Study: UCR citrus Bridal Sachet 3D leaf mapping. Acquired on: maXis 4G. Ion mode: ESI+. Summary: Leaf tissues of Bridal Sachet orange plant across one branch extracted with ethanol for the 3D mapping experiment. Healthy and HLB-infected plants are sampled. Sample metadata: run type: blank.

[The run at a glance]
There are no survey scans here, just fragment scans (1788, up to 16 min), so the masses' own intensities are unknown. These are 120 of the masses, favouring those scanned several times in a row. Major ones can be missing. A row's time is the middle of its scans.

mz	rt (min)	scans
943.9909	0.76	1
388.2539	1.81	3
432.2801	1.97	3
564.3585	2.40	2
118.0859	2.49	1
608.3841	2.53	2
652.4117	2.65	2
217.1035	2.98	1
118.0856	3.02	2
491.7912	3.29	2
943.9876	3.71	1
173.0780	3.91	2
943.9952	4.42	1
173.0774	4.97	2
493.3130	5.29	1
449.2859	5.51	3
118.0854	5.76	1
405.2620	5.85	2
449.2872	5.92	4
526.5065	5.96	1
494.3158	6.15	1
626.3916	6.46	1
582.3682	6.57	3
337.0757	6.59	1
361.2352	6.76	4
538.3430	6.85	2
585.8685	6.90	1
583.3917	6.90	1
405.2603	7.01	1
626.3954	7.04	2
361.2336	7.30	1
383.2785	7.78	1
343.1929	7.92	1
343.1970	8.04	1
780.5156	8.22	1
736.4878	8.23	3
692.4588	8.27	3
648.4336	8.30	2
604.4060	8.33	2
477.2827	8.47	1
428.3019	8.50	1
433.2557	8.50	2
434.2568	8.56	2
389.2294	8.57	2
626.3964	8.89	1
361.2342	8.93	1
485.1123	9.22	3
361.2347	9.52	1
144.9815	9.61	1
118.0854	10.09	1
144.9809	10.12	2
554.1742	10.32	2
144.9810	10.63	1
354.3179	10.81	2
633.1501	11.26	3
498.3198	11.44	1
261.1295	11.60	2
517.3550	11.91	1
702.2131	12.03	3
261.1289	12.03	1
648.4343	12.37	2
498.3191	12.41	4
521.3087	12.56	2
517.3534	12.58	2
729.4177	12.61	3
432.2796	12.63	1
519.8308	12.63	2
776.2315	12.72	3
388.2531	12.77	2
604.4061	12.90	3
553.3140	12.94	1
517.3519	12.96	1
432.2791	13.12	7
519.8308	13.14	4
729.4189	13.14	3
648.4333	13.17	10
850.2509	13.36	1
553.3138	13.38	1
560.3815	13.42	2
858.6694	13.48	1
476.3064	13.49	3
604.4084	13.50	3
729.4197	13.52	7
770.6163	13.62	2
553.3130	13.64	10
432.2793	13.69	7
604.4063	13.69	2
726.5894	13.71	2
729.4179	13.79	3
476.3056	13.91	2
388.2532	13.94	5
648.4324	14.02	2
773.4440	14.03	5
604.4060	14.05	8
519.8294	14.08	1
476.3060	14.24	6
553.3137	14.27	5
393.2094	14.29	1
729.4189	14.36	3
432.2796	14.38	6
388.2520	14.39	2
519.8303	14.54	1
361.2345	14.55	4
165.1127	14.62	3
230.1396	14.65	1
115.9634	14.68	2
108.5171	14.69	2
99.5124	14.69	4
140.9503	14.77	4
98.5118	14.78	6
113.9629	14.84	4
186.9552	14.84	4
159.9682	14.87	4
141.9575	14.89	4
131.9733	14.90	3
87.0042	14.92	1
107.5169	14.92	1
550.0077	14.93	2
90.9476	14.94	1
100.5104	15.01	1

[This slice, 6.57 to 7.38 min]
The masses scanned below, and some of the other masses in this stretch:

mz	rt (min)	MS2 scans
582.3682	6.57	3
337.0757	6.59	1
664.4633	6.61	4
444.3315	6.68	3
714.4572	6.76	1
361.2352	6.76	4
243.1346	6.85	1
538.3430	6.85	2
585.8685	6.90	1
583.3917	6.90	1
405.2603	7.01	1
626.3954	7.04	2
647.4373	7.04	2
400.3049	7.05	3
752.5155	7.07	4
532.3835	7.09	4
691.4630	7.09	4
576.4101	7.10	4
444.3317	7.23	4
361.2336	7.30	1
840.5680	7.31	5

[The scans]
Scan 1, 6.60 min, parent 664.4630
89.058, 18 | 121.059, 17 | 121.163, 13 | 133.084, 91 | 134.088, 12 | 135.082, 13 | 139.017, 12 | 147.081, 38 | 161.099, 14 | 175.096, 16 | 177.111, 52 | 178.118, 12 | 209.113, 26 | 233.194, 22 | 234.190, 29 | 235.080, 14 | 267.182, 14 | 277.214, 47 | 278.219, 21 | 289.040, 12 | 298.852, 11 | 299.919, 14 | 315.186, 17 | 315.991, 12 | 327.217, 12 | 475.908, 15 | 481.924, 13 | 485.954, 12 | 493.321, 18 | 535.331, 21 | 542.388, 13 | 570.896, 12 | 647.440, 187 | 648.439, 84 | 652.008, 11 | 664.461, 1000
Composition C34H66NO11+; not identified further. Class: Benzene and substituted derivatives. A better scan would help confirm this.
Assigned peaks: 89.058: C4H9O2+ | 147.081: C10H11O+ | 175.096: C8H15O4+ | 235.080: C9H15O7+ | 277.214: C18H29O2+ | 327.217: C18H31O5+ | 542.388: C26H56NO10+ | 664.461: C34H66NO11+ (precursor)

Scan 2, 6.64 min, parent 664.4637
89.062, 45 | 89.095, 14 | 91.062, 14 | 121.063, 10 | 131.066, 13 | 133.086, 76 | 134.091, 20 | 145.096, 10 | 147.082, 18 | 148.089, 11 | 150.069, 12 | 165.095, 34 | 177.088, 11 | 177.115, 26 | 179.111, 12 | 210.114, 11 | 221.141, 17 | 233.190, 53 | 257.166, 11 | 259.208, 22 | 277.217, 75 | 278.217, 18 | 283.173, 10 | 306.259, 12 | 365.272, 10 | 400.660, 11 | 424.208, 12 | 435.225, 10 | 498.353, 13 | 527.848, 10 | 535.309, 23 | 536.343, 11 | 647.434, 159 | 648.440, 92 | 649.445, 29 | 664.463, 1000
[M+NH4]+ of C34H62O11; best candidate, uncertain: Oxtoxynol-10, CC(C)(C)CC(C)(C)c1ccc(OCCOCCOCCOCCOCCOCCOCCOCCOCCOCCO)cc1. Class: Benzene and substituted derivatives.
Assigned peaks: 89.095: C5H13O+ | 277.217: C18H29O2+ | 283.173: C12H27O7+ | 435.225: C20H35O10+ | 535.309: C26H47O11+ | 536.343: C26H50NO10+ | 647.434: C34H63O11+ | 664.463: C34H66NO11+ (precursor)
Chance of each structure for C34H62O11 [M+NH4]+: Oxtoxynol-10, CC(C)(C)CC(C)(C)c1ccc(OCCOCCOCCOCCOCCOCCOCCOCCOCCOCCO)cc1, p=0.56 | CCCCCCCCc1ccc(OCCOCCOCCOCCOCCOCCOCCOCCOCCOCCO)cc1, p=0.10 | CCCCCC(C)(C)c1ccc(OCCOCCOCCOCCOCCOCCOCCOCCOCCOCCO)cc1, p=0.04 | other, p=0.30

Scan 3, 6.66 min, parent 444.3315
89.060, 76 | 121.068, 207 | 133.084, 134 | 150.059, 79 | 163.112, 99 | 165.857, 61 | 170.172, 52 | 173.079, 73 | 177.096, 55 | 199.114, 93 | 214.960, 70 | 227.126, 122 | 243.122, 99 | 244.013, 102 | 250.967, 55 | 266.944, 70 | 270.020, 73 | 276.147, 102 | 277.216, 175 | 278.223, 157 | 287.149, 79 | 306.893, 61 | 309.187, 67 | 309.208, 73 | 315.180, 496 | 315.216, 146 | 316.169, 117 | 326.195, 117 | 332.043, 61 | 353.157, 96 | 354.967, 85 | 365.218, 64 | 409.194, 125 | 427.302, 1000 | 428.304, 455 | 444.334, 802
Likely CC(C)(C)CC(C)(C)c1ccc(OCCOCCOCCOCCOCCO)cc1 (C24H42O6, [M+NH4]+). A better scan would help confirm this.
Assigned peaks: 163.112: C11H15O+ | 173.079: C8H13O4+ | 227.126: C12H19O4+ | 243.122: C12H19O5+ | 287.149: C14H23O6+ | 315.180: C16H27O6+ | 315.216: C17H31O5+ | 427.302: C24H43O6+ | 444.334: C24H46NO6+ (precursor)
Chance of each structure for C24H42O6 [M+NH4]+: CC(C)(C)CC(C)(C)c1ccc(OCCOCCOCCOCCOCCO)cc1, p=0.70 | CCCCCC(C)(C)c1ccc(OCCOCCOCCOCCOCCO)cc1, p=0.05 | other, p=0.25

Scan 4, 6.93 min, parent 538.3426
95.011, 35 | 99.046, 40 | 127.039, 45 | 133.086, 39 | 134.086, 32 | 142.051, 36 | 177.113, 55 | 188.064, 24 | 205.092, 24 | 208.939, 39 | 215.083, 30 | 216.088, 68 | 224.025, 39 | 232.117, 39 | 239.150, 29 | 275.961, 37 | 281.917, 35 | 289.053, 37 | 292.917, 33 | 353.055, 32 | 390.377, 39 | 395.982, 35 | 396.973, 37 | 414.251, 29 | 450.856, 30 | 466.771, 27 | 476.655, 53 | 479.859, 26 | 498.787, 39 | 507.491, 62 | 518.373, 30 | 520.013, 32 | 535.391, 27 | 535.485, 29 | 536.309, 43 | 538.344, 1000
Tentative composition C22H52NO13+. Another ion of the same compound would help confirm this.

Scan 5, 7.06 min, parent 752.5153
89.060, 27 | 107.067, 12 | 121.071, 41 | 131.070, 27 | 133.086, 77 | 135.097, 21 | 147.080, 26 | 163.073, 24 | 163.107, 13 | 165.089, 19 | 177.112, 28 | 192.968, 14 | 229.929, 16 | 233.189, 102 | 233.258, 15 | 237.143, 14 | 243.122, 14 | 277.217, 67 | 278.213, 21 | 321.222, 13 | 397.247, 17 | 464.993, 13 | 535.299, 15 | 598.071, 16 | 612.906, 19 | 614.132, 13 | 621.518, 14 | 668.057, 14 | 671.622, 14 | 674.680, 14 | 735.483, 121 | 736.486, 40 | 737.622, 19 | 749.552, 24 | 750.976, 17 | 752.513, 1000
Tentative composition C38H74NO13+.
Assigned peaks: 89.060: C4H9O2+ | 131.070: C6H11O3+ | 147.080: C10H11O+ | 163.073: C10H11O2+ | 243.122: C12H19O5+ | 277.217: C18H29O2+ | 278.213: C17H28NO2+ | 321.222: C23H29O+ | 735.483: C38H71O13+ | 752.513: C38H74NO13+ (precursor)
Chance of each structure for C38H70O13 [M+NH4]+: CC(C)(C)CC(C)(C)c1ccc(OCCOCCOCCOCCOCCOCCOCCOCCOCCOCCOCCOCCO)cc1, p=0.14 | CCCCCCCCc1ccc(OCCOCCOCCOCCOCCOCCOCCOCCOCCOCCOCCOCCO)cc1, p=0.12 | other, p=0.74

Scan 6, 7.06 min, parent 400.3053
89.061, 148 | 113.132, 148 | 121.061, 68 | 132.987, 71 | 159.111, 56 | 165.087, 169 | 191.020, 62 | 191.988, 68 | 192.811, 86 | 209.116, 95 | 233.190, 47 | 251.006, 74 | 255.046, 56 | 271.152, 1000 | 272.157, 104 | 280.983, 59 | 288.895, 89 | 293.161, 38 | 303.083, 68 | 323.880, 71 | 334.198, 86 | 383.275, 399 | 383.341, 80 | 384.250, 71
Tentative composition C22H42NO5+.
Assigned peaks: 113.132: C8H17+ | 209.116: C12H17O3+ | 271.152: C14H23O5+ | 383.275: C22H39O5+

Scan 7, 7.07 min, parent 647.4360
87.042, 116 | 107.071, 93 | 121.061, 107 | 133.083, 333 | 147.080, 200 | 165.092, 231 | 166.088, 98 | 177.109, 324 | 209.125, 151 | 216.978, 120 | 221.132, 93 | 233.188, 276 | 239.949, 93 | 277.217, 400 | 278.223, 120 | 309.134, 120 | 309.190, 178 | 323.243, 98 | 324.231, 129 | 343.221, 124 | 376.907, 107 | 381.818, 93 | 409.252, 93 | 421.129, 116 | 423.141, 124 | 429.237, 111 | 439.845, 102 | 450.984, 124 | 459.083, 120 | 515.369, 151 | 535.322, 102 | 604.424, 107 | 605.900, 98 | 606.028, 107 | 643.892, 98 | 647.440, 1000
Tentative composition C34H63O11+.

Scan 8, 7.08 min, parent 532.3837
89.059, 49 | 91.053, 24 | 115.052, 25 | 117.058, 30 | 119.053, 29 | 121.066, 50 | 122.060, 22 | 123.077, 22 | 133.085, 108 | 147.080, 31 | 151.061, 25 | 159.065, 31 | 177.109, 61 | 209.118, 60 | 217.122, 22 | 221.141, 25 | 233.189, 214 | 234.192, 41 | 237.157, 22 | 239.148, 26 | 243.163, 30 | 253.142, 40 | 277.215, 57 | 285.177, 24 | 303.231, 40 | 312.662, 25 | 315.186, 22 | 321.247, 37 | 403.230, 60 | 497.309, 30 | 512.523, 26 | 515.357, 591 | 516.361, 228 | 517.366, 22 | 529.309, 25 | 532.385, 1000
Likely CC(C)(C)CC(C)(C)c1ccc(OCCOCCOCCOCCOCCOCCOCCO)cc1 (C28H50O8, [M+NH4]+). Class: Benzene and substituted derivatives.
Assigned peaks: 91.053: C7H7+ | 115.052: C9H7+ | 147.080: C10H11O+ | 151.061: C5H11O5+ | 159.065: C7H11O4+ | 209.118: C12H17O3+ | 239.148: C10H23O6+ | 253.142: C14H21O4+ | 277.215: C18H29O2+ | 403.230: C20H35O8+ | 515.357: C28H51O8+ | 532.385: C28H54NO8+ (precursor)
Chance of each structure for C28H50O8 [M+NH4]+: CC(C)(C)CC(C)(C)c1ccc(OCCOCCOCCOCCOCCOCCOCCO)cc1, p=0.73 | CCCCCC(C)(C)c1ccc(OCCOCCOCCOCCOCCOCCOCCO)cc1, p=0.04 | other, p=0.23

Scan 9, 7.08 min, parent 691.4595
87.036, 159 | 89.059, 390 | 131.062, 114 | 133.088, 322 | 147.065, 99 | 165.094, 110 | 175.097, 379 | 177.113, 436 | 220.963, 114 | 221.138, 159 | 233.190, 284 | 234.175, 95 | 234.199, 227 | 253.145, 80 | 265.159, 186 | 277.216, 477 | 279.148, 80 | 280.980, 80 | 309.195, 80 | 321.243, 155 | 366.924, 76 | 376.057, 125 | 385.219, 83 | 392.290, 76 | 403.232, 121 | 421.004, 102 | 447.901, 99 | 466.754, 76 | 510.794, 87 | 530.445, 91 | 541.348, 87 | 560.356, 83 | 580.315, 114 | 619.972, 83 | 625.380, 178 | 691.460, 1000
Tentative composition C36H67O12+.

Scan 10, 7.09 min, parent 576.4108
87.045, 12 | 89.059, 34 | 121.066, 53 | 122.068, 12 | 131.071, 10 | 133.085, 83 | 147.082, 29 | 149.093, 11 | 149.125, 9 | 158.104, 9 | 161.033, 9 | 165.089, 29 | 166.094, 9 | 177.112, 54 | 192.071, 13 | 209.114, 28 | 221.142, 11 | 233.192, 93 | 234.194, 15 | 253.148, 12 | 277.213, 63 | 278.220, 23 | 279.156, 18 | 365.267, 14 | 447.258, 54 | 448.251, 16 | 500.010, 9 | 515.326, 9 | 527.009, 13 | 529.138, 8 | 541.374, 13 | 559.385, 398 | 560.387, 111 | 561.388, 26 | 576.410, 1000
Likely Anapoe-X-114, CC(C)(C)CC(C)(C)c1ccc(OCCOCCOCCOCCOCCOCCOCCOCCO)cc1 (C30H54O9, [M+NH4]+).
Assigned peaks: 89.059: C4H9O2+ | 277.213: C18H29O2+ | 279.156: C16H23O4+ | 447.258: C22H39O9+ | 559.385: C30H55O9+ | 576.410: C30H58NO9+ (precursor)
Chance of each structure for C30H54O9 [M+NH4]+: Anapoe-X-114, CC(C)(C)CC(C)(C)c1ccc(OCCOCCOCCOCCOCCOCCOCCOCCO)cc1, p=0.74 | CCCCCCCCc1ccc(OCCOCCOCCOCCOCCOCCOCCOCCO)cc1, p=0.04 | other, p=0.22

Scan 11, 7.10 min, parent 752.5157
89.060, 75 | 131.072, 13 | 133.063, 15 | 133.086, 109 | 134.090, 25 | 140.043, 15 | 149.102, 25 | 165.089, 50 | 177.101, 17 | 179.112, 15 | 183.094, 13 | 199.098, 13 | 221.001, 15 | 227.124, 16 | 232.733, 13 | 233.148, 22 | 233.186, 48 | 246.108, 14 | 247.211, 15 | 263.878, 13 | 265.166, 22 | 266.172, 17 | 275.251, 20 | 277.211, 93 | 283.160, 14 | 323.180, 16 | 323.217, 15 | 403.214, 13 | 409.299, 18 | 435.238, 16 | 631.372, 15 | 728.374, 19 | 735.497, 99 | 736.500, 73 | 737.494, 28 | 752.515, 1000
Tentative composition C38H74NO13+. A better scan would help confirm this.

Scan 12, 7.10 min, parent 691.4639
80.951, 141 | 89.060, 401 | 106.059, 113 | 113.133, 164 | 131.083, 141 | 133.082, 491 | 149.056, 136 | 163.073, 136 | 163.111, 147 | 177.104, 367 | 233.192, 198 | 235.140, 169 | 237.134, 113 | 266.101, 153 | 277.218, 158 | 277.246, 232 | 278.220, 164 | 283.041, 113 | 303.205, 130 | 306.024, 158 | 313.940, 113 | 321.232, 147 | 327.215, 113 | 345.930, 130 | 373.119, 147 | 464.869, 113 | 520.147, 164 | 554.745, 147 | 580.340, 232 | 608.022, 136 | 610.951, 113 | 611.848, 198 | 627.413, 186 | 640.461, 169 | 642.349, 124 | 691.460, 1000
Small ions: 113.133 C8H17+, 89.060 C4H9O2+. Often a marker: 89.060 (polyethylene glycol unit); isomers are possible. No formula scored well. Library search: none.

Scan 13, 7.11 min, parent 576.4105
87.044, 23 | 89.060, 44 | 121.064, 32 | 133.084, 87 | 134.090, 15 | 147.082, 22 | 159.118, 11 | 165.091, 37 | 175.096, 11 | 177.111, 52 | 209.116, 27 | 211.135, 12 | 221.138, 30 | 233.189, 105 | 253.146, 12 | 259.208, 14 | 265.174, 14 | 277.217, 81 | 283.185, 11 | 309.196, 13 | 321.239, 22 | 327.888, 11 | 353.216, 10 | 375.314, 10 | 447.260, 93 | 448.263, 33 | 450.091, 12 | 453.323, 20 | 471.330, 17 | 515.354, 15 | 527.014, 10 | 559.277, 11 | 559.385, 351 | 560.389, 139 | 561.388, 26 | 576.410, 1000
Likely Anapoe-X-114, CC(C)(C)CC(C)(C)c1ccc(OCCOCCOCCOCCOCCOCCOCCOCCO)cc1 (C30H54O9, [M+NH4]+). Class: Benzene and substituted derivatives.
Assigned peaks: 87.044: C4H7O2+ | 89.060: C4H9O2+ | 209.116: C12H17O3+ | 221.138: C10H21O5+ | 277.217: C18H29O2+ | 447.260: C22H39O9+ | 471.330: C26H47O7+ | 515.354: C28H51O8+ | 559.385: C30H55O9+ | 576.410: C30H58NO9+ (precursor)
Chance of each structure for C30H54O9 [M+NH4]+: Anapoe-X-114, CC(C)(C)CC(C)(C)c1ccc(OCCOCCOCCOCCOCCOCCOCCOCCO)cc1, p=0.73 | CCCCCCCCc1ccc(OCCOCCOCCOCCOCCOCCOCCOCCO)cc1, p=0.04 | other, p=0.23

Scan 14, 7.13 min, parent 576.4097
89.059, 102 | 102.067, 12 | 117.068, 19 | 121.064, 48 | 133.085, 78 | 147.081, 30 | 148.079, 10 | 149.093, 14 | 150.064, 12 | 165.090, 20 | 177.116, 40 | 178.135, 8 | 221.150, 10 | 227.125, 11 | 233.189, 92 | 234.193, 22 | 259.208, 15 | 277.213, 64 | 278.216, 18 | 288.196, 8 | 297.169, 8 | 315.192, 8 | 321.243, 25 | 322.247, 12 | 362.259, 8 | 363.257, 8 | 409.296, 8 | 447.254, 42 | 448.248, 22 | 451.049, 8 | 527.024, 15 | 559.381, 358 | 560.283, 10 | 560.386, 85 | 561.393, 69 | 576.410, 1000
Likely Anapoe-X-114, CC(C)(C)CC(C)(C)c1ccc(OCCOCCOCCOCCOCCOCCOCCOCCO)cc1 (C30H54O9, [M+NH4]+). Class: Benzene and substituted derivatives.
Assigned peaks: 89.059: C4H9O2+ | 117.068: C9H9+ | 147.081: C10H11O+ | 277.213: C18H29O2+ | 447.254: C22H39O9+ | 448.248: C21H38NO9+ | 559.381: C30H55O9+ | 576.410: C30H58NO9+ (precursor)
Chance of each structure for C30H54O9 [M+NH4]+: Anapoe-X-114, CC(C)(C)CC(C)(C)c1ccc(OCCOCCOCCOCCOCCOCCOCCOCCO)cc1, p=0.73 | CCCCCCCCc1ccc(OCCOCCOCCOCCOCCOCCOCCOCCO)cc1, p=0.04 | other, p=0.23

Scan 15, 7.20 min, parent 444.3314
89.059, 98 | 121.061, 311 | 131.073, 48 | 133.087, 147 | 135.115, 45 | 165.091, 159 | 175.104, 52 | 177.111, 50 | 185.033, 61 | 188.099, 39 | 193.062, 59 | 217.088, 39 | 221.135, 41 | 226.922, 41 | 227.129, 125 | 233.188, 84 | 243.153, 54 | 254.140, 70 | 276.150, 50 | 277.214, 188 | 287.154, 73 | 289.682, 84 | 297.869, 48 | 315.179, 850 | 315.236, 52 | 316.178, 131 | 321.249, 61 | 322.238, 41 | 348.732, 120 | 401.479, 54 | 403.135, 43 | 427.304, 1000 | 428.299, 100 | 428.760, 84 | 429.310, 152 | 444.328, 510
Likely CC(C)(C)CC(C)(C)c1ccc(OCCOCCOCCOCCOCCO)cc1 (C24H42O6, [M+NH4]+). Class: Benzene and substituted derivatives. A better scan would help confirm this.
Assigned peaks: 135.115: C10H15+ | 221.135: C10H21O5+ | 315.179: C16H27O6+ | 427.304: C24H43O6+ | 428.299: C23H42NO6+ | 444.328: C24H46NO6+ (precursor)
Chance of each structure for C24H42O6 [M+NH4]+: CC(C)(C)CC(C)(C)c1ccc(OCCOCCOCCOCCOCCO)cc1, p=0.70 | CCCCCC(C)(C)c1ccc(OCCOCCOCCOCCOCCO)cc1, p=0.05 | other, p=0.25

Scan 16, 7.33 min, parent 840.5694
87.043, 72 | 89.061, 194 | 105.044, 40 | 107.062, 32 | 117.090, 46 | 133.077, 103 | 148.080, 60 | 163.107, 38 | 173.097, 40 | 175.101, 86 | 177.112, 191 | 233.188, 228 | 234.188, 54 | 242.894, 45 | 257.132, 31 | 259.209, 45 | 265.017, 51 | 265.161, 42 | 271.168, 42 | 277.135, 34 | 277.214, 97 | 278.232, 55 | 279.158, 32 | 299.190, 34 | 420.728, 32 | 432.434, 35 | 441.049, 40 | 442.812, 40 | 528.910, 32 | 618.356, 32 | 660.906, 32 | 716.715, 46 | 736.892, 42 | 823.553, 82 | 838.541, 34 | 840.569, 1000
Tentative composition C42H82NO15+. A better scan would help confirm this.

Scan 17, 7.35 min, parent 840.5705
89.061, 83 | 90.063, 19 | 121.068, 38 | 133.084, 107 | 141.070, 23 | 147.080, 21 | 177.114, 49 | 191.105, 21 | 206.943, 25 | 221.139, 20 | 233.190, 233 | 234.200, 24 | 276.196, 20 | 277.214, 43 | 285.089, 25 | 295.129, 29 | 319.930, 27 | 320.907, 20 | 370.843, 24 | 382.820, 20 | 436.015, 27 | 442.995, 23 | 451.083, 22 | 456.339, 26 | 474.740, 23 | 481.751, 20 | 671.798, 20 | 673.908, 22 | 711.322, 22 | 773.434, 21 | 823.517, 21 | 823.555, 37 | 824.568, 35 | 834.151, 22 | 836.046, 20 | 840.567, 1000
Composition C42H82NO15+; not identified further. A better scan would help confirm this.
Assigned peaks: 89.061: C4H9O2+ | 141.070: C11H9+ | 147.080: C10H11O+ | 191.105: C12H15O2+ | 221.139: C10H21O5+ | 276.196: C17H26NO2+ | 277.214: C18H29O2+ | 285.089: C20H13O2+ | 840.567: C42H82NO15+ (precursor)

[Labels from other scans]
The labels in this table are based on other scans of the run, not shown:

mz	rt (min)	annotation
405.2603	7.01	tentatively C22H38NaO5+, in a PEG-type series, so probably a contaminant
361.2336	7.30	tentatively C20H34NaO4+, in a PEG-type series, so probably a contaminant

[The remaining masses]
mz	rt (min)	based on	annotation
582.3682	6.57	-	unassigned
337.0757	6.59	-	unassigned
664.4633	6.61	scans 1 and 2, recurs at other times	tentatively Oxtoxynol-10, C34H62O11 [M+NH4]+, usually a lab contaminant (perhaps background, or a peak's tail)
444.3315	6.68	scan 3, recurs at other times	likely CC(C)(C)CC(C)(C)c1ccc(OCCOCCOCCOCCOCCO)cc1, C24H42O6 [M+NH4]+, usually a lab contaminant (perhaps background, or a peak's tail)
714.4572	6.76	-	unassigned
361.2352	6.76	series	likely an ethoxylated polymer, in a series 44.026 Da apart in neutral mass
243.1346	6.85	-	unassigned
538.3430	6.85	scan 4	tentatively C22H52NO13+
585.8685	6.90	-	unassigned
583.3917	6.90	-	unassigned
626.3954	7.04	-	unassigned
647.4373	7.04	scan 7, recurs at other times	tentatively C34H63O11+ (perhaps background, or a peak's tail)
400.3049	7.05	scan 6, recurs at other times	tentatively C22H42NO5+ (perhaps background, or a peak's tail)
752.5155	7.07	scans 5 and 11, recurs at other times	tentatively C38H74NO13+ (perhaps background, or a peak's tail)
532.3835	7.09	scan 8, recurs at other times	likely CC(C)(C)CC(C)(C)c1ccc(OCCOCCOCCOCCOCCOCCOCCO)cc1, C28H50O8 [M+NH4]+, usually a lab contaminant (perhaps background, or a peak's tail)
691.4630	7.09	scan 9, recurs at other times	tentatively C36H67O12+ (perhaps background, or a peak's tail)
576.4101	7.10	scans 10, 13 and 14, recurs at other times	likely Anapoe-X-114, C30H54O9 [M+NH4]+, usually a lab contaminant (perhaps background, or a peak's tail)
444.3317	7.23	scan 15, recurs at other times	likely CC(C)(C)CC(C)(C)c1ccc(OCCOCCOCCOCCOCCO)cc1, C24H42O6 [M+NH4]+, usually a lab contaminant (perhaps background, or a peak's tail)
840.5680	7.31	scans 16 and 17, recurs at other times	tentatively C42H82NO15+ (perhaps background, or a peak's tail)